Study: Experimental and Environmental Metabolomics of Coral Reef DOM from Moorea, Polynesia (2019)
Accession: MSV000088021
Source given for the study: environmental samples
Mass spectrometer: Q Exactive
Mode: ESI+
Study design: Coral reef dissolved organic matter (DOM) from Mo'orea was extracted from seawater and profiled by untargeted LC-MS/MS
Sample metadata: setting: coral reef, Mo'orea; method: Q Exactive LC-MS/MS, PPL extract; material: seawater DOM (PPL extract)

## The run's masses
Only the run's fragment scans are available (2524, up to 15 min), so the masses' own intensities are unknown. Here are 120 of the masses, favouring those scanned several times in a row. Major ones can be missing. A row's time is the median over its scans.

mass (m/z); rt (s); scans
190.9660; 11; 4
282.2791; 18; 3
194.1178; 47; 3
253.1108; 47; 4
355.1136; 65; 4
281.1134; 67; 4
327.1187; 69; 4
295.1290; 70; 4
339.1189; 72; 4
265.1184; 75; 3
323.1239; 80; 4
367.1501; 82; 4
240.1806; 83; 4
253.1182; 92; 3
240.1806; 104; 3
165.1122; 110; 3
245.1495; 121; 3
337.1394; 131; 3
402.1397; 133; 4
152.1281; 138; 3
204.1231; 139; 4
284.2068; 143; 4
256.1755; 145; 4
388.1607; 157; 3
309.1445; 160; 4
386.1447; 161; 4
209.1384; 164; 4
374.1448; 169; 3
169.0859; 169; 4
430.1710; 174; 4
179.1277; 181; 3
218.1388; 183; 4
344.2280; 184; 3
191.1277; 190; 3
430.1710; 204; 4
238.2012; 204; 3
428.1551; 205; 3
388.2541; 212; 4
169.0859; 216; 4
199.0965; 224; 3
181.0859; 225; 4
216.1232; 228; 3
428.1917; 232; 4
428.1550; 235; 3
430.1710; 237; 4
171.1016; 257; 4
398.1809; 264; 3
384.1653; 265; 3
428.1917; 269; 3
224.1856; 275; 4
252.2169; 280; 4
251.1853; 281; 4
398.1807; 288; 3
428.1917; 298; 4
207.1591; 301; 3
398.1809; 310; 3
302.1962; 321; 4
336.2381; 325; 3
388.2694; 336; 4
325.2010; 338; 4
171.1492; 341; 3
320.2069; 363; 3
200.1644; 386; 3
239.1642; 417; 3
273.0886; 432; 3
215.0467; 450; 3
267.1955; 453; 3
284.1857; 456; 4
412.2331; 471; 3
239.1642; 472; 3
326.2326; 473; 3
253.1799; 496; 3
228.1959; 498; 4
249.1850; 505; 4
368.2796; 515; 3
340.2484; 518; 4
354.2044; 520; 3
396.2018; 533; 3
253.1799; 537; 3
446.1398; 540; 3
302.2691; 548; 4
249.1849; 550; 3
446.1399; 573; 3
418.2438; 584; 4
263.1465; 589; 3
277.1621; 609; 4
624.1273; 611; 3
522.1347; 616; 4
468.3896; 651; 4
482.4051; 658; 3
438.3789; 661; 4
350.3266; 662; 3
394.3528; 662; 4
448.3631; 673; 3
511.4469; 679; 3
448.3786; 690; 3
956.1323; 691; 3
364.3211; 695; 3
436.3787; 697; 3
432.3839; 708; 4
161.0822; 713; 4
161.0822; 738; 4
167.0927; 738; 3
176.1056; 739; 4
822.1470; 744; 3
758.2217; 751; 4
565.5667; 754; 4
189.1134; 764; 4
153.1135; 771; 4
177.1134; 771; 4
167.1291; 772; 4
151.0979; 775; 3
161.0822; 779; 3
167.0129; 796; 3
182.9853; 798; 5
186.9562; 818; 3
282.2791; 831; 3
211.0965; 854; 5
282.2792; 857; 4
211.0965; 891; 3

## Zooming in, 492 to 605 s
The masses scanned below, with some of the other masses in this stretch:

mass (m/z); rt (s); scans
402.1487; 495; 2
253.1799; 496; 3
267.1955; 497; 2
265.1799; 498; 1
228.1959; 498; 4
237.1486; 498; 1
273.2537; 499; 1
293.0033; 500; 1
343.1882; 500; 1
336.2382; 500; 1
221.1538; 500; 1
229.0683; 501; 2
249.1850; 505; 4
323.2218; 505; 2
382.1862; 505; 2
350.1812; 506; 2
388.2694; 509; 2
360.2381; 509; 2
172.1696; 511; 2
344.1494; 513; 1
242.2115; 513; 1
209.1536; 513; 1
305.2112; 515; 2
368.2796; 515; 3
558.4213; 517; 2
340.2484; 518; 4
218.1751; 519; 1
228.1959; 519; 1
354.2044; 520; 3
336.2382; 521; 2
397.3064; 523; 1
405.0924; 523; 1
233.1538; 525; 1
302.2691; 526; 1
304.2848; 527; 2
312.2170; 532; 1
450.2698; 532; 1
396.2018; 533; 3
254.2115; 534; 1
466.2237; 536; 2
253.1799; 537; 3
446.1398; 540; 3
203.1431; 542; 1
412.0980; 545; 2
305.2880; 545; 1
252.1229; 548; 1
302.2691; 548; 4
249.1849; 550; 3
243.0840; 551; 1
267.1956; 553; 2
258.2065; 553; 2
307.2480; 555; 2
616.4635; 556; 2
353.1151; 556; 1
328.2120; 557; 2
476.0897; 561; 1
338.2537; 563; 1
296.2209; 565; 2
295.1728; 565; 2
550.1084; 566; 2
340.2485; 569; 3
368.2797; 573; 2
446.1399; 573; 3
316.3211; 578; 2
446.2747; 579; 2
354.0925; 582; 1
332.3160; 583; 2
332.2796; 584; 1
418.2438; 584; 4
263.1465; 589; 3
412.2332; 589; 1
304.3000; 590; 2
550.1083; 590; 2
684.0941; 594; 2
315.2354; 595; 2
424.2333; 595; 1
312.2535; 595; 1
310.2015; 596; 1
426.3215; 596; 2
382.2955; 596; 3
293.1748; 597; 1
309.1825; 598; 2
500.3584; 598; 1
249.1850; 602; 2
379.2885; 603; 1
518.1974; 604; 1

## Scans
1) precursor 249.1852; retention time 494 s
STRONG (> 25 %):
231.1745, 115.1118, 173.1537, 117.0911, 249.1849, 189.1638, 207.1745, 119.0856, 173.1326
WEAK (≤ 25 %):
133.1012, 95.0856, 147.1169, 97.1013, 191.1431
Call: Ion formula C16H25O2+; adduct and structure open.
Peaks:
95.0856: C7H11+ loss of C9H14O2
97.1013: C7H13+ loss of C9H12O2
115.1118: C7H15O+ loss of C9H10O
117.0911: C6H13O2+ loss of C10H12
119.0856: C9H11+ loss of C7H14O2
133.1012: C10H13+ loss of C6H12O2
147.1169: C11H15+ loss of C5H10O2
173.1326: C13H17+ loss of C3H8O2
173.1537: C10H21O2+ loss of C6H4
189.1638: C14H21+ loss of C2H4O2
191.1431: C13H19O+ loss of C3H6O
207.1745: C14H23O+ loss of C2H2O
231.1745: C16H23O+ loss of H2O
249.1849: C16H25O2+ precursor

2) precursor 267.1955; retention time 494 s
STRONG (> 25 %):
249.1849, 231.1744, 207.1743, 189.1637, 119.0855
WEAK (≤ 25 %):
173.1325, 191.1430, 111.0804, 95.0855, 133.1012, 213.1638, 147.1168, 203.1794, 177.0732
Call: Ion C16H27O3+, likely [M+H]+ of C16H26O3; structure open.
Peaks:
95.0855: C7H11+ loss of C9H16O3
111.0804: C7H11O+ loss of C9H16O2
119.0855: C9H11+ loss of C7H16O3
133.1012: C10H13+ loss of C6H14O3
147.1168: C11H15+ loss of C5H12O3
173.1325: C13H17+
189.1637: C14H21+ loss of C2H6O3
191.1430: C13H19O+ loss of C3H8O2
203.1794: C15H23+ loss of CH2O2 + H2O
207.1743: C14H23O+ loss of C2H4O2
213.1638: C16H21+ loss of 3 H2O
231.1744: C16H23O+ loss of 2 H2O
249.1849: C16H25O2+ loss of H2O

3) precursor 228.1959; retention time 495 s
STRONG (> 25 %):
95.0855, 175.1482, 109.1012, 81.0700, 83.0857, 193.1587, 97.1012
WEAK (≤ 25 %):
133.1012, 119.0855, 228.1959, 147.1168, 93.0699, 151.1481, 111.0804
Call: Ion formula C13H26NO2+; adduct and structure open. Class: Fatty Acyls.
Peaks:
81.0700: C6H9+ loss of C7H17NO2
83.0857: C6H11+ loss of C7H15NO2
93.0699: C7H9+
95.0855: C7H11+ loss of C6H15NO2
97.1012: C7H13+ loss of C6H13NO2
109.1012: C8H13+ loss of C5H13NO2
111.0804: C7H11O+ loss of C6H15NO
119.0855: C9H11+
133.1012: C10H13+
147.1168: C11H15+
151.1481: C11H19+ loss of C2H7NO2
175.1482: C13H19+ loss of 2 H2O + NH3
193.1587: C13H21O+ loss of H2O + NH3
228.1959: C13H26NO2+ precursor

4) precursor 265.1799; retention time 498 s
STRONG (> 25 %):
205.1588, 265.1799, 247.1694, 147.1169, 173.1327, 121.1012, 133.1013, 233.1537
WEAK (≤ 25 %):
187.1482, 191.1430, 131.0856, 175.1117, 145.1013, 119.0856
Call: Ion formula C16H25O3+; adduct and structure open.
Peaks:
119.0856: C9H11+ loss of C7H14O3
121.1012: C9H13+ loss of C7H12O3
131.0856: C10H11+ loss of C6H14O3
133.1013: C10H13+ loss of C6H12O3
145.1013: C11H13+ loss of C5H12O3
147.1169: C11H15+ loss of C5H10O3
173.1327: C13H17+ loss of C3H8O3
175.1117: C12H15O+ loss of C4H10O2
187.1482: C14H19+ loss of C2H6O3
191.1430: C13H19O+ loss of C3H6O2
205.1588: C14H21O+ loss of C2H4O2
233.1537: C15H21O2+ loss of CH4O
247.1694: C16H23O2+ loss of H2O
265.1799: C16H25O3+ precursor

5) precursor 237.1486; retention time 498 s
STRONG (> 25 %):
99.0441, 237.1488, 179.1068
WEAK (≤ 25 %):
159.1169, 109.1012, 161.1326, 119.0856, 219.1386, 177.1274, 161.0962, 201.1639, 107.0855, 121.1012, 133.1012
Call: Ion formula C14H21O3+; adduct and structure open.
Peaks:
99.0441: C5H7O2+ loss of C9H14O
107.0855: C8H11+ loss of C6H10O3
109.1012: C8H13+ loss of C6H8O3
119.0856: C9H11+ loss of C5H10O3
121.1012: C9H13+ loss of C5H8O3
133.1012: C10H13+ loss of C4H8O3
159.1169: C12H15+ loss of C2H6O3
161.0962: C11H13O+ loss of C3H8O2
161.1326: C12H17+ loss of C2H4O3
177.1274: C12H17O+ loss of C2H4O2
179.1068: C11H15O2+ loss of C3H6O
219.1386: C14H19O2+ loss of H2O
237.1488: C14H21O3+ precursor

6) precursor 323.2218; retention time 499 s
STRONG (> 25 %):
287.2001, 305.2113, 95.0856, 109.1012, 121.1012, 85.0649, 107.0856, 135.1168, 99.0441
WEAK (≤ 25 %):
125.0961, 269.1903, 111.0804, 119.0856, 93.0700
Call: Ion formula C19H31O4+; adduct and structure open.
Peaks:
85.0649: C5H9O+
93.0700: C7H9+
95.0856: C7H11+
99.0441: C5H7O2+
107.0856: C8H11+
109.1012: C8H13+
111.0804: C7H11O+
119.0856: C9H11+
121.1012: C9H13+
125.0961: C8H13O+ loss of C11H18O3
135.1168: C10H15+ loss of C9H16O4
269.1903: C19H25O+ loss of 3 H2O
287.2001: C19H27O2+ loss of 2 H2O
305.2113: C19H29O3+ loss of H2O

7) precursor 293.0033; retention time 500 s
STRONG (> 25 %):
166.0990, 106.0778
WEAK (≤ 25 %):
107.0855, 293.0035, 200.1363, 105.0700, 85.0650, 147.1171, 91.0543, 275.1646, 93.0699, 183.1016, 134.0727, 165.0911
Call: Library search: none. Formula: undetermined. Small ions: 91.0543 C7H7+, 85.0650 C5H9O+.

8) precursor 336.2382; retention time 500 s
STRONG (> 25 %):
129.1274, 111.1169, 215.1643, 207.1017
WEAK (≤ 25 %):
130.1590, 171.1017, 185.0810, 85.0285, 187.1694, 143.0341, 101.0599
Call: Ion C16H34NO6+, likely [M+NH4]+ of C16H30O6; structure open.
Peaks:
85.0285: C4H5O2+
111.1169: C8H15+
129.1274: C8H17O+
171.1017: C9H15O3+
215.1643: C12H23O3+ loss of C4H11NO3

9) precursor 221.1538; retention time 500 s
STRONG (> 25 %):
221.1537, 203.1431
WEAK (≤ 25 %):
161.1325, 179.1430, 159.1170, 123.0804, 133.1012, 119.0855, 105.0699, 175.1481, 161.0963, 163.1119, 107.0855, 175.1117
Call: Ion formula C14H21O2+; adduct and structure open.
Peaks:
105.0699: C8H9+ loss of C6H12O2
107.0855: C8H11+ loss of C6H10O2
119.0855: C9H11+ loss of C5H10O2
123.0804: C8H11O+ loss of C6H10O
133.1012: C10H13+ loss of C4H8O2
159.1170: C12H15+ loss of C2H6O2
161.0963: C11H13O+ loss of C3H8O
161.1325: C12H17+ loss of C2H4O2
163.1119: C11H15O+ loss of C3H6O
175.1117: C12H15O+ loss of C2H6O
175.1481: C13H19+ loss of CH2O2
179.1430: C12H19O+ loss of C2H2O
203.1431: C14H19O+ loss of H2O
221.1537: C14H21O2+ precursor

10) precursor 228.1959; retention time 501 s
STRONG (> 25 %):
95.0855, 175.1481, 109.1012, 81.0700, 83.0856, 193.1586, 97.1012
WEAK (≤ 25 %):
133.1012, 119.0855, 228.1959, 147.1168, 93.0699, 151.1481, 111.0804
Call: Ion formula C13H26NO2+; adduct and structure open. Class: Fatty Acyls.
Peaks:
81.0700: C6H9+ loss of C7H17NO2
83.0856: C6H11+ loss of C7H15NO2
93.0699: C7H9+
95.0855: C7H11+ loss of C6H15NO2
97.1012: C7H13+ loss of C6H13NO2
109.1012: C8H13+ loss of C5H13NO2
111.0804: C7H11O+ loss of C6H15NO
119.0855: C9H11+
133.1012: C10H13+
147.1168: C11H15+
151.1481: C11H19+ loss of C2H7NO2
175.1481: C13H19+ loss of 2 H2O + NH3
193.1586: C13H21O+ loss of H2O + NH3
228.1959: C13H26NO2+ precursor

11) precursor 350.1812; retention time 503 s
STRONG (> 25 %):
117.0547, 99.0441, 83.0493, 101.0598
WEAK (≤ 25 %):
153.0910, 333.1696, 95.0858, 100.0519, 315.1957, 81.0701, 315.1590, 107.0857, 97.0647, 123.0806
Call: Ion formula C15H28NO8+; adduct and structure open.
Peaks:
81.0701: C6H9+
83.0493: C5H7O+
95.0858: C7H11+
97.0647: C6H9O+
99.0441: C5H7O2+
101.0598: C5H9O2+
107.0857: C8H11+
117.0547: C5H9O3+
123.0806: C8H11O+
153.0910: C9H13O2+ loss of C6H15NO6

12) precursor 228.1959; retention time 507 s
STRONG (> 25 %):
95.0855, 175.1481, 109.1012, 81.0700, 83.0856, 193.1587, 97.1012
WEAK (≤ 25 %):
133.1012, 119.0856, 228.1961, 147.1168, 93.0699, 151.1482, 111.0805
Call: Ion formula C13H26NO2+; adduct and structure open. Class: Fatty Acyls.
Peaks:
81.0700: C6H9+ loss of C7H17NO2
83.0856: C6H11+ loss of C7H15NO2
93.0699: C7H9+
95.0855: C7H11+ loss of C6H15NO2
97.1012: C7H13+ loss of C6H13NO2
109.1012: C8H13+ loss of C5H13NO2
111.0805: C7H11O+ loss of C6H15NO
119.0856: C9H11+
133.1012: C10H13+
147.1168: C11H15+
151.1482: C11H19+ loss of C2H7NO2
175.1481: C13H19+ loss of 2 H2O + NH3
193.1587: C13H21O+ loss of H2O + NH3
228.1961: C13H26NO2+ precursor

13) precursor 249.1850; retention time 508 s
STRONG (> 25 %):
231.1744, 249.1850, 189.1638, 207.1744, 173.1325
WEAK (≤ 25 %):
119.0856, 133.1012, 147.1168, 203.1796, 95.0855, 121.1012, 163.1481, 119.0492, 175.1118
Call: Ion formula C16H25O2+; adduct and structure open. Class: Prenol lipids.
Peaks:
95.0855: C7H11+ loss of C9H14O2
119.0492: C8H7O+ loss of C8H18O
119.0856: C9H11+ loss of C7H14O2
121.1012: C9H13+ loss of C7H12O2
133.1012: C10H13+ loss of C6H12O2
147.1168: C11H15+ loss of C5H10O2
163.1481: C12H19+ loss of C4H6O2
173.1325: C13H17+ loss of C3H8O2
175.1118: C12H15O+ loss of C4H10O
189.1638: C14H21+ loss of C2H4O2
203.1796: C15H23+ loss of CH2O2
207.1744: C14H23O+ loss of C2H2O
231.1744: C16H23O+ loss of H2O
249.1850: C16H25O2+ precursor

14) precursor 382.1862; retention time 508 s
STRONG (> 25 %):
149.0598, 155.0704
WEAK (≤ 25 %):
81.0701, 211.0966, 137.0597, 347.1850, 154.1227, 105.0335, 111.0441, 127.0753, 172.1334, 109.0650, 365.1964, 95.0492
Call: Ion C19H28NO7+, likely [M+NH4]+ of C19H24O7; structure open.
Peaks:
81.0701: C6H9+
95.0492: C6H7O+
105.0335: C7H5O+
109.0650: C7H9O+
111.0441: C6H7O2+
127.0753: C7H11O2+
137.0597: C8H9O2+
149.0598: C9H9O2+
154.1227: C9H16NO+
155.0704: C8H11O3+
172.1334: C9H18NO2+
211.0966: C11H15O4+ loss of C8H13NO3

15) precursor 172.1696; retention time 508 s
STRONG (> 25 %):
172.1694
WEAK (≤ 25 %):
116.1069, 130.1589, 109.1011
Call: Ion C10H22NO+, likely [M+H]+ of C10H21NO; structure open. Class: Carboxylic acids and derivatives.
Candidates for C10H21NO [M+H]+, with the chance of each:
N,N-Dibutylacetamide, CCCCN(CCCC)C(C)=O 0.17
none of these 0.83
Peaks:
116.1069: C6H14NO+ loss of C4H8
130.1589: C8H20N+ loss of C2H2O
172.1694: C10H22NO+ precursor

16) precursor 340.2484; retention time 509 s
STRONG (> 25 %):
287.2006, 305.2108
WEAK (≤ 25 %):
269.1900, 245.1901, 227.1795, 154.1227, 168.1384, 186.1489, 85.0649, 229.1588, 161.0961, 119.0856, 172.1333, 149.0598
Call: Ion C19H34NO4+, likely [M+NH4]+ of C19H30O4; structure open.
Peaks:
85.0649: C5H9O+
119.0856: C9H11+
149.0598: C9H9O2+
154.1227: C9H16NO+ loss of C10H18O3
161.0961: C11H13O+
168.1384: C10H18NO+ loss of C9H16O3
172.1333: C9H18NO2+ loss of C10H16O2
186.1489: C10H20NO2+ loss of C9H14O2
227.1795: C17H23+
229.1588: C16H21O+
245.1901: C17H25O+
269.1900: C19H25O+
287.2006: C19H27O2+ loss of 2 H2O + NH3
305.2108: C19H29O3+ loss of H2O + NH3

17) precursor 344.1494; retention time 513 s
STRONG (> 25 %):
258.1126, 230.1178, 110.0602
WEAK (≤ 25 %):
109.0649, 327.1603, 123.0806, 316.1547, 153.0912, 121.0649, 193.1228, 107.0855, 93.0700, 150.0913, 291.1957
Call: Tentative composition C19H22NO5+. This ion alone may not settle the call.
Peaks:
93.0700: C7H9+
107.0855: C8H11+
109.0649: C7H9O+
110.0602: C6H8NO+
121.0649: C8H9O+
123.0806: C8H11O+
150.0913: C9H12NO+ loss of C10H10O4
153.0912: C9H13O2+ loss of C10H9NO3
193.1228: C12H17O2+ loss of C7H5NO3
230.1178: C14H16NO2+ loss of C5H6O3
258.1126: C15H16NO3+ loss of C4H6O2
316.1547: C18H22NO4+ loss of CO

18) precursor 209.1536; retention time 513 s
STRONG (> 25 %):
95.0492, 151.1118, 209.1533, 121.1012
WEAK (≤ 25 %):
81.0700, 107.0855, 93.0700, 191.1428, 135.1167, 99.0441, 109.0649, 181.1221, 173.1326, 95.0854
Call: Ion formula C13H21O2+; adduct and structure open.
Peaks:
81.0700: C6H9+ loss of C7H12O2
93.0700: C7H9+ loss of C6H12O2
95.0492: C6H7O+ loss of C7H14O
95.0854: C7H11+ loss of C6H10O2
99.0441: C5H7O2+ loss of C8H14
107.0855: C8H11+ loss of C5H10O2
109.0649: C7H9O+ loss of C6H12O
121.1012: C9H13+ loss of C4H8O2
135.1167: C10H15+ loss of C3H6O2
151.1118: C10H15O+ loss of C3H6O
173.1326: C13H17+ loss of 2 H2O
181.1221: C11H17O2+ loss of C2H4
191.1428: C13H19O+ loss of H2O
209.1533: C13H21O2+ precursor

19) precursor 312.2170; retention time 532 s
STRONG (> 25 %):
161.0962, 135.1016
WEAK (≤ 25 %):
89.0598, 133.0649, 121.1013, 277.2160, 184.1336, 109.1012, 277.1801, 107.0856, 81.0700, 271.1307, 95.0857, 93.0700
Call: Ion C17H30NO4+, likely [M+NH4]+ of C17H26O4; structure open.
Peaks:
107.0856: C8H11+
109.1012: C8H13+
121.1013: C9H13+ loss of C8H17NO4
133.0649: C9H9O+
135.1016: C6H15O3+ loss of C11H15NO
161.0962: C11H13O+
184.1336: C10H18NO2+ loss of C7H12O2
277.1801: C17H25O3+ loss of H2O + NH3

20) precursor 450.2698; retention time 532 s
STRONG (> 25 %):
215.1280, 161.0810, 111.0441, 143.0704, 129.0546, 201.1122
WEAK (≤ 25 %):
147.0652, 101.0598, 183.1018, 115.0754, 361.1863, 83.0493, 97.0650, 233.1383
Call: Ion C21H40NO9+, likely [M+NH4]+ of C21H36O9; structure open.
Peaks:
83.0493: C5H7O+
97.0650: C6H9O+
101.0598: C5H9O2+
111.0441: C6H7O2+
115.0754: C6H11O2+
129.0546: C6H9O3+
143.0704: C7H11O3+
147.0652: C6H11O4+
161.0810: C7H13O4+
183.1018: C10H15O3+
201.1122: C10H17O4+
215.1280: C11H19O4+
233.1383: C11H21O5+
361.1863: C17H29O8+ loss of C4H11NO

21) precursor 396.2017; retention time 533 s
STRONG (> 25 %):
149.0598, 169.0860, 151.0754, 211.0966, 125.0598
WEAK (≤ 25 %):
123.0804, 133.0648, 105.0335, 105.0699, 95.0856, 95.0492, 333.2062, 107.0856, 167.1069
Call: Ion C20H30NO7+, likely [M+NH4]+ of C20H26O7; structure open.
Peaks:
95.0492: C6H7O+
95.0856: C7H11+
105.0335: C7H5O+
105.0699: C8H9+
107.0856: C8H11+
123.0804: C8H11O+
125.0598: C7H9O2+
133.0648: C9H9O+
149.0598: C9H9O2+
151.0754: C9H11O2+
167.1069: C10H15O2+
169.0860: C9H13O3+
211.0966: C11H15O4+ loss of C9H15NO3

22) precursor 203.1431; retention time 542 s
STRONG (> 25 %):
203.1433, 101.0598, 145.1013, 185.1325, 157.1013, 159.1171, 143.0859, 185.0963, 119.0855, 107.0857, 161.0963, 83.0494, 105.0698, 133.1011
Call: Ion formula C14H19O+; adduct and structure open.
Peaks:
83.0494: C5H7O+ loss of C9H12
105.0698: C8H9+ loss of C6H10O
107.0857: C8H11+ loss of C6H8O
119.0855: C9H11+ loss of C5H8O
133.1011: C10H13+ loss of C4H6O
143.0859: C11H11+ loss of C3H8O
145.1013: C11H13+ loss of C3H6O
157.1013: C12H13+ loss of C2H6O
159.1171: C12H15+ loss of C2H4O
161.0963: C11H13O+ loss of C3H6
185.1325: C14H17+ loss of H2O
203.1433: C14H19O+ precursor

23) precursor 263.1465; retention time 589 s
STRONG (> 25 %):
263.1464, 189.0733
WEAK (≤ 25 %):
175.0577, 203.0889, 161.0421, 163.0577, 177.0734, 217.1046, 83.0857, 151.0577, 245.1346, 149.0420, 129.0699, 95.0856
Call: Ion formula C16H23OS+; adduct and structure open.
Peaks:
83.0857: C6H11+ loss of C10H12OS
95.0856: C7H11+ loss of C9H12OS
129.0699: C10H9+ loss of C6H14OS
149.0420: C9H9S+ loss of C7H14O
151.0577: C9H11S+ loss of C7H12O
161.0421: C10H9S+ loss of C6H14O
163.0577: C10H11S+ loss of C6H12O
175.0577: C11H11S+ loss of C5H12O
177.0734: C11H13S+ loss of C5H10O
189.0733: C12H13S+ loss of C4H10O
203.0889: C13H15S+ loss of C3H8O
217.1046: C14H17S+ loss of C2H6O
263.1464: C16H23OS+ precursor

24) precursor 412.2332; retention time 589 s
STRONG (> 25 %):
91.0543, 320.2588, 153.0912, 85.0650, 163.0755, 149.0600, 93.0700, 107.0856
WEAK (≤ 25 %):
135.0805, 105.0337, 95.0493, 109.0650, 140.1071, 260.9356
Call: Ion formula C21H34NO7+; adduct and structure open.
Peaks:
85.0650: C5H9O+
91.0543: C7H7+
93.0700: C7H9+
95.0493: C6H7O+
105.0337: C7H5O+
107.0856: C8H11+
109.0650: C7H9O+
135.0805: C9H11O+
149.0600: C9H9O2+
153.0912: C9H13O2+
163.0755: C10H11O2+

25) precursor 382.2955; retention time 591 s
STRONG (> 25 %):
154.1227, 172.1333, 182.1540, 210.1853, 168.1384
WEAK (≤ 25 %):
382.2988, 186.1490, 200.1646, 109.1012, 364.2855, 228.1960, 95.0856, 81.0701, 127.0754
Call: Ion formula C22H40NO4+; adduct and structure open.
Peaks:
81.0701: C6H9+
95.0856: C7H11+
109.1012: C8H13+
127.0754: C7H11O2+
154.1227: C9H16NO+
168.1384: C10H18NO+
172.1333: C9H18NO2+
182.1540: C11H20NO+
186.1490: C10H20NO2+ loss of C12H20O2
200.1646: C11H22NO2+ loss of C11H18O2
210.1853: C13H24NO+ loss of C9H16O3
228.1960: C13H26NO2+ loss of C9H14O2
364.2855: C22H38NO3+ loss of H2O
382.2988: C22H40NO4+ precursor

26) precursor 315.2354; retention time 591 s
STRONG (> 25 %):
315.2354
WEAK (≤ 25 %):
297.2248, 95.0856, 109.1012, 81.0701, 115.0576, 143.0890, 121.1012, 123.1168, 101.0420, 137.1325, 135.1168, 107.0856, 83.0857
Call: Formula only (level 4): ion C18H35O2S+; adduct uncertain.
Peaks:
81.0701: C6H9+
83.0857: C6H11+
95.0856: C7H11+
101.0420: C5H9S+
107.0856: C8H11+
109.1012: C8H13+
115.0576: C6H11S+
121.1012: C9H13+
123.1168: C9H15+ loss of C9H20O2S
135.1168: C10H15+
137.1325: C10H17+ loss of C8H18O2S
143.0890: C8H15S+ loss of C10H20O2
297.2248: C18H33OS+ loss of H2O
315.2354: C18H35O2S+ precursor

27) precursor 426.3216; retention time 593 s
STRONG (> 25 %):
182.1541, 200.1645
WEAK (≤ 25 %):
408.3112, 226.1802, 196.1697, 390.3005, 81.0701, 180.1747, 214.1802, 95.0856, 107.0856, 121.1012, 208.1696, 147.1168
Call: Ion formula C24H44NO5+; adduct and structure open.
Peaks:
81.0701: C6H9+
95.0856: C7H11+
107.0856: C8H11+
180.1747: C12H22N+
182.1541: C11H20NO+
196.1697: C12H22NO+
200.1645: C11H22NO2+
214.1802: C12H24NO2+
226.1802: C13H24NO2+
390.3005: C24H40NO3+ loss of 2 H2O
408.3112: C24H42NO4+ loss of H2O

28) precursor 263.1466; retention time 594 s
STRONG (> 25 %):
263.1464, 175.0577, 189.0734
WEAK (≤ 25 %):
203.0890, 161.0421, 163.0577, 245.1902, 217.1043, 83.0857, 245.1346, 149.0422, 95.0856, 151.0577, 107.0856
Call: Ion C16H23OS+, likely [M+H]+ of C16H22OS; structure open.
Candidates for C16H22OS [M+H]+, with the chance of each:
CC1(C)CCCC2(C)c3ccccc3S(=O)CC12 (in silico) 0.11
none of these 0.89
Peaks:
83.0857: C6H11+ loss of C10H12OS
95.0856: C7H11+ loss of C9H12OS
107.0856: C8H11+ loss of C8H12OS
149.0422: C9H9S+ loss of C7H14O
151.0577: C9H11S+ loss of C7H12O
161.0421: C10H9S+ loss of C6H14O
163.0577: C10H11S+ loss of C6H12O
175.0577: C11H11S+ loss of C5H12O
189.0734: C12H13S+ loss of C4H10O
203.0890: C13H15S+ loss of C3H8O
217.1043: C14H17S+ loss of C2H6O
263.1464: C16H23OS+ precursor

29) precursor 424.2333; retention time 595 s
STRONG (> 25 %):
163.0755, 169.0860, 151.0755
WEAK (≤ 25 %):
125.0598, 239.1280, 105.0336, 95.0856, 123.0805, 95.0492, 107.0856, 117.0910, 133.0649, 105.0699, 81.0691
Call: Ion C22H34NO7+, likely [M+NH4]+ of C22H30O7; structure open.
Peaks:
81.0691: C6H9+
95.0492: C6H7O+
95.0856: C7H11+
105.0336: C7H5O+
105.0699: C8H9+
107.0856: C8H11+
117.0910: C6H13O2+
123.0805: C8H11O+
125.0598: C7H9O2+
133.0649: C9H9O+
151.0755: C9H11O2+
163.0755: C10H11O2+
169.0860: C9H13O3+
239.1280: C13H19O4+ loss of C9H15NO3

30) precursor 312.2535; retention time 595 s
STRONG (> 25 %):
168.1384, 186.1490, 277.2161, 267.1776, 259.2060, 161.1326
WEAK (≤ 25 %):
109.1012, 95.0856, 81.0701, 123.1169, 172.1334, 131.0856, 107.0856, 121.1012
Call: Ion formula C18H34NO3+; adduct and structure open.
Peaks:
81.0701: C6H9+
95.0856: C7H11+
107.0856: C8H11+
109.1012: C8H13+
121.1012: C9H13+ loss of C9H21NO3
123.1169: C9H15+ loss of C9H19NO3
131.0856: C10H11+
161.1326: C12H17+
168.1384: C10H18NO+ loss of C8H16O2
172.1334: C9H18NO2+ loss of C9H16O
186.1490: C10H20NO2+ loss of C8H14O
259.2060: C18H27O+ loss of 2 H2O + NH3
277.2161: C18H29O2+ loss of H2O + NH3

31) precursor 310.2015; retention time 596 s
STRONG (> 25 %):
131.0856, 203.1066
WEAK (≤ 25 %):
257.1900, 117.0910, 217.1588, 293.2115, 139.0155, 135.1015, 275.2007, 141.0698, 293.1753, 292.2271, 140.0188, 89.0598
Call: Ion C17H28NO4+, likely [M+NH4]+ of C17H24O4; structure open.
Peaks:
117.0910: C6H13O2+ loss of C11H15NO2
131.0856: C10H11+ loss of C7H17NO4
135.1015: C6H15O3+ loss of C11H13NO
141.0698: C11H9+
217.1588: C15H21O+ loss of C2H7NO3
293.1753: C17H25O4+ loss of NH3

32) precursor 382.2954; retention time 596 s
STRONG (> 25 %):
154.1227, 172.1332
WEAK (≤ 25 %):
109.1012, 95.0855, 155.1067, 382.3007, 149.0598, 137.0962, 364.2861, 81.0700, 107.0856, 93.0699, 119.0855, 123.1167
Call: Ion formula C22H40NO4+; adduct and structure open.
Peaks:
95.0855: C7H11+
109.1012: C8H13+
137.0962: C9H13O+
149.0598: C9H9O2+
154.1227: C9H16NO+
155.1067: C9H15O2+
172.1332: C9H18NO2+

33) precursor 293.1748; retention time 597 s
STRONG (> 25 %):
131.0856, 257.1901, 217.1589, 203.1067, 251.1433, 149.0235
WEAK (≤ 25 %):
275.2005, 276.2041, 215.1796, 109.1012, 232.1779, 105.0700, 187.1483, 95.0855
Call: Appears at about the same time as scan 31, and together they fit one molecule, C17H24O4, as [M+NH4]+ there and [M+H]+ here. So this ion is probably C17H25O4+.
Peaks:
95.0855: C7H11+ loss of C10H14O4
105.0700: C8H9+ loss of C9H16O4
109.1012: C8H13+ loss of C9H12O4
131.0856: C10H11+ loss of C7H14O4
149.0235: C8H5O3+ loss of C9H20O
187.1483: C14H19+ loss of C3H6O4
203.1067: C13H15O2+ loss of C4H10O2
215.1796: C16H23+ loss of CH2O4
217.1589: C15H21O+ loss of C2H4O3

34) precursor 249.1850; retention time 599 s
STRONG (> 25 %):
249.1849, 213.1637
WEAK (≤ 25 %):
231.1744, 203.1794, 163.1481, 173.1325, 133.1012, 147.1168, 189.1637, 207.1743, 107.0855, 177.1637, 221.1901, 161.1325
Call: Ion C16H25O2+, likely [M+H]+ of C16H24O2; structure open.
Peaks:
107.0855: C8H11+ loss of C8H14O2
133.1012: C10H13+ loss of C6H12O2
147.1168: C11H15+ loss of C5H10O2
161.1325: C12H17+ loss of C4H8O2
163.1481: C12H19+ loss of C4H6O2
173.1325: C13H17+ loss of C3H8O2
177.1637: C13H21+ loss of C3H4O2
189.1637: C14H21+ loss of C2H4O2
203.1794: C15H23+ loss of CH2O2
207.1743: C14H23O+ loss of C2H2O
213.1637: C16H21+ loss of 2 H2O
221.1901: C15H25O+ loss of CO
231.1744: C16H23O+ loss of H2O
249.1849: C16H25O2+ precursor

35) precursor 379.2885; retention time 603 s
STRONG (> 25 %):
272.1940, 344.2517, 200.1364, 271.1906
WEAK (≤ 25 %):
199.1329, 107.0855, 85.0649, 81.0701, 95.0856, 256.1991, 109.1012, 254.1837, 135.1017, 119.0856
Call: Tentative composition C19H40NO6+. The selected precursor is its M+1 isotope peak.

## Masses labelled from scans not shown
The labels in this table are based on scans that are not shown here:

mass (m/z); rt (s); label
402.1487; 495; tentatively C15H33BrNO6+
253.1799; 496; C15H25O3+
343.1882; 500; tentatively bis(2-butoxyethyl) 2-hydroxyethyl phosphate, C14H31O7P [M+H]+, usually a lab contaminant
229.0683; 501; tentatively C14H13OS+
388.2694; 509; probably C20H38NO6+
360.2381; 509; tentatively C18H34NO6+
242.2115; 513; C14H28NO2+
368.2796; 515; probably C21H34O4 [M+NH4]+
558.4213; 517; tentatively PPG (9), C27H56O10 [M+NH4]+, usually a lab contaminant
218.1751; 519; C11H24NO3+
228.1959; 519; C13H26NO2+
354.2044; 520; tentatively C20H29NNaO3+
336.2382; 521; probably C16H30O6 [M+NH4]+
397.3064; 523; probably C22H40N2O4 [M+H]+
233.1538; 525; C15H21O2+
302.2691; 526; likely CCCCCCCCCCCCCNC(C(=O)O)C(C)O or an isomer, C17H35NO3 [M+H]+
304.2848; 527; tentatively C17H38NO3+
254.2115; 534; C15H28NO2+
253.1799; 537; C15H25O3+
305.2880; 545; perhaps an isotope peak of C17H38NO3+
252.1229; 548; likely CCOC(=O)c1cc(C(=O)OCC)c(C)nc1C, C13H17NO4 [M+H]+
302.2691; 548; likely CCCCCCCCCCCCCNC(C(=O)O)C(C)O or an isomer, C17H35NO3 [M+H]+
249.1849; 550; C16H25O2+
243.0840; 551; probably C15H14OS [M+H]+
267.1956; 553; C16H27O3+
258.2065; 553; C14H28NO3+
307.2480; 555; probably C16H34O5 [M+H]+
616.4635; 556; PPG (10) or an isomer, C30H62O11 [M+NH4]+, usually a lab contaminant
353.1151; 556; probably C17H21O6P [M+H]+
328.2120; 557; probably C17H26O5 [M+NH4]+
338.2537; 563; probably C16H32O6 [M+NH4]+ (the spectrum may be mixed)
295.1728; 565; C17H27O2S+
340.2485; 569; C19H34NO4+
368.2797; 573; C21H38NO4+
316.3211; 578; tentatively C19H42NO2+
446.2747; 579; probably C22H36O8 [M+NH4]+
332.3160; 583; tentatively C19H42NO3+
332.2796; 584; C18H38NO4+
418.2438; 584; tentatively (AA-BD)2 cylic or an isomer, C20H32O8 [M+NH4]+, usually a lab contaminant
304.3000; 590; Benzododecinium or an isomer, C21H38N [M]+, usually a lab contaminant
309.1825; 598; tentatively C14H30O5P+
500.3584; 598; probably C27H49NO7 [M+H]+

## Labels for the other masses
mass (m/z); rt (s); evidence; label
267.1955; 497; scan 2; probably C16H26O3 [M+H]+
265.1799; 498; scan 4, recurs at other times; C16H25O3+ (perhaps background, or a peak's tail)
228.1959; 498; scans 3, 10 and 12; C13H26NO2+
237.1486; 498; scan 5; C14H21O3+
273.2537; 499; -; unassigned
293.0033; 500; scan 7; unassigned
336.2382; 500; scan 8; probably C16H30O6 [M+NH4]+
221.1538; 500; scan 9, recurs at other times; C14H21O2+ (perhaps background, or a peak's tail)
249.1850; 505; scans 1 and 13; C16H25O2+
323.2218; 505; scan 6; C19H31O4+
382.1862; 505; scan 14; probably C19H24O7 [M+NH4]+
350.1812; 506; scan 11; C15H28NO8+
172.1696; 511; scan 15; probably C10H21NO [M+H]+
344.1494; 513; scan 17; tentatively C19H22NO5+
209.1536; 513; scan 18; C13H21O2+
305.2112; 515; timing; probably [M+H-H2O]+ of the molecule that gives 340.2484 (C19H30O4)
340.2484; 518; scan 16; probably C19H30O4 [M+NH4]+
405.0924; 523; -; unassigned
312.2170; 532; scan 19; probably C17H26O4 [M+NH4]+
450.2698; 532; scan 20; probably C21H36O9 [M+NH4]+
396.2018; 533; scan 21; probably C20H26O7 [M+NH4]+
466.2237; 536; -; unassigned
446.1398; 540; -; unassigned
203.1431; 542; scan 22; C14H19O+
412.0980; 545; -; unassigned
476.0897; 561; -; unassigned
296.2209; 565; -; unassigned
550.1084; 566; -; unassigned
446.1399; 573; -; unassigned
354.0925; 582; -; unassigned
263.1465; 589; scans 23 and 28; probably C16H22OS [M+H]+
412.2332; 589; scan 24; C21H34NO7+
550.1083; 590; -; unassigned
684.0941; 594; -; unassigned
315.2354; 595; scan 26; C18H35O2S+
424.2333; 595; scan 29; probably C22H30O7 [M+NH4]+
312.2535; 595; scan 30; C18H34NO3+
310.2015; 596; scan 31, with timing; probably [M+NH4]+ of the molecule that gives 293.1748 (C17H24O4)
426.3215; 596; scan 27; C24H44NO5+
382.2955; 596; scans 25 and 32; C22H40NO4+
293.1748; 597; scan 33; probably C17H24O4 [M+H]+
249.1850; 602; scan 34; probably C16H24O2 [M+H]+
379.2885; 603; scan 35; perhaps an isotope peak of C19H40NO6+
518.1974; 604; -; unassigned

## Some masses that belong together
- At 518 s, 2 masses probably come from one molecule, C19H30O4: 340.2484 [M+NH4]+ and 305.2112 [M+H-H2O]+.
- At 597 s, 2 masses probably come from one molecule, C17H24O4: 293.1748 [M+H]+ and 310.2015 [M+NH4]+.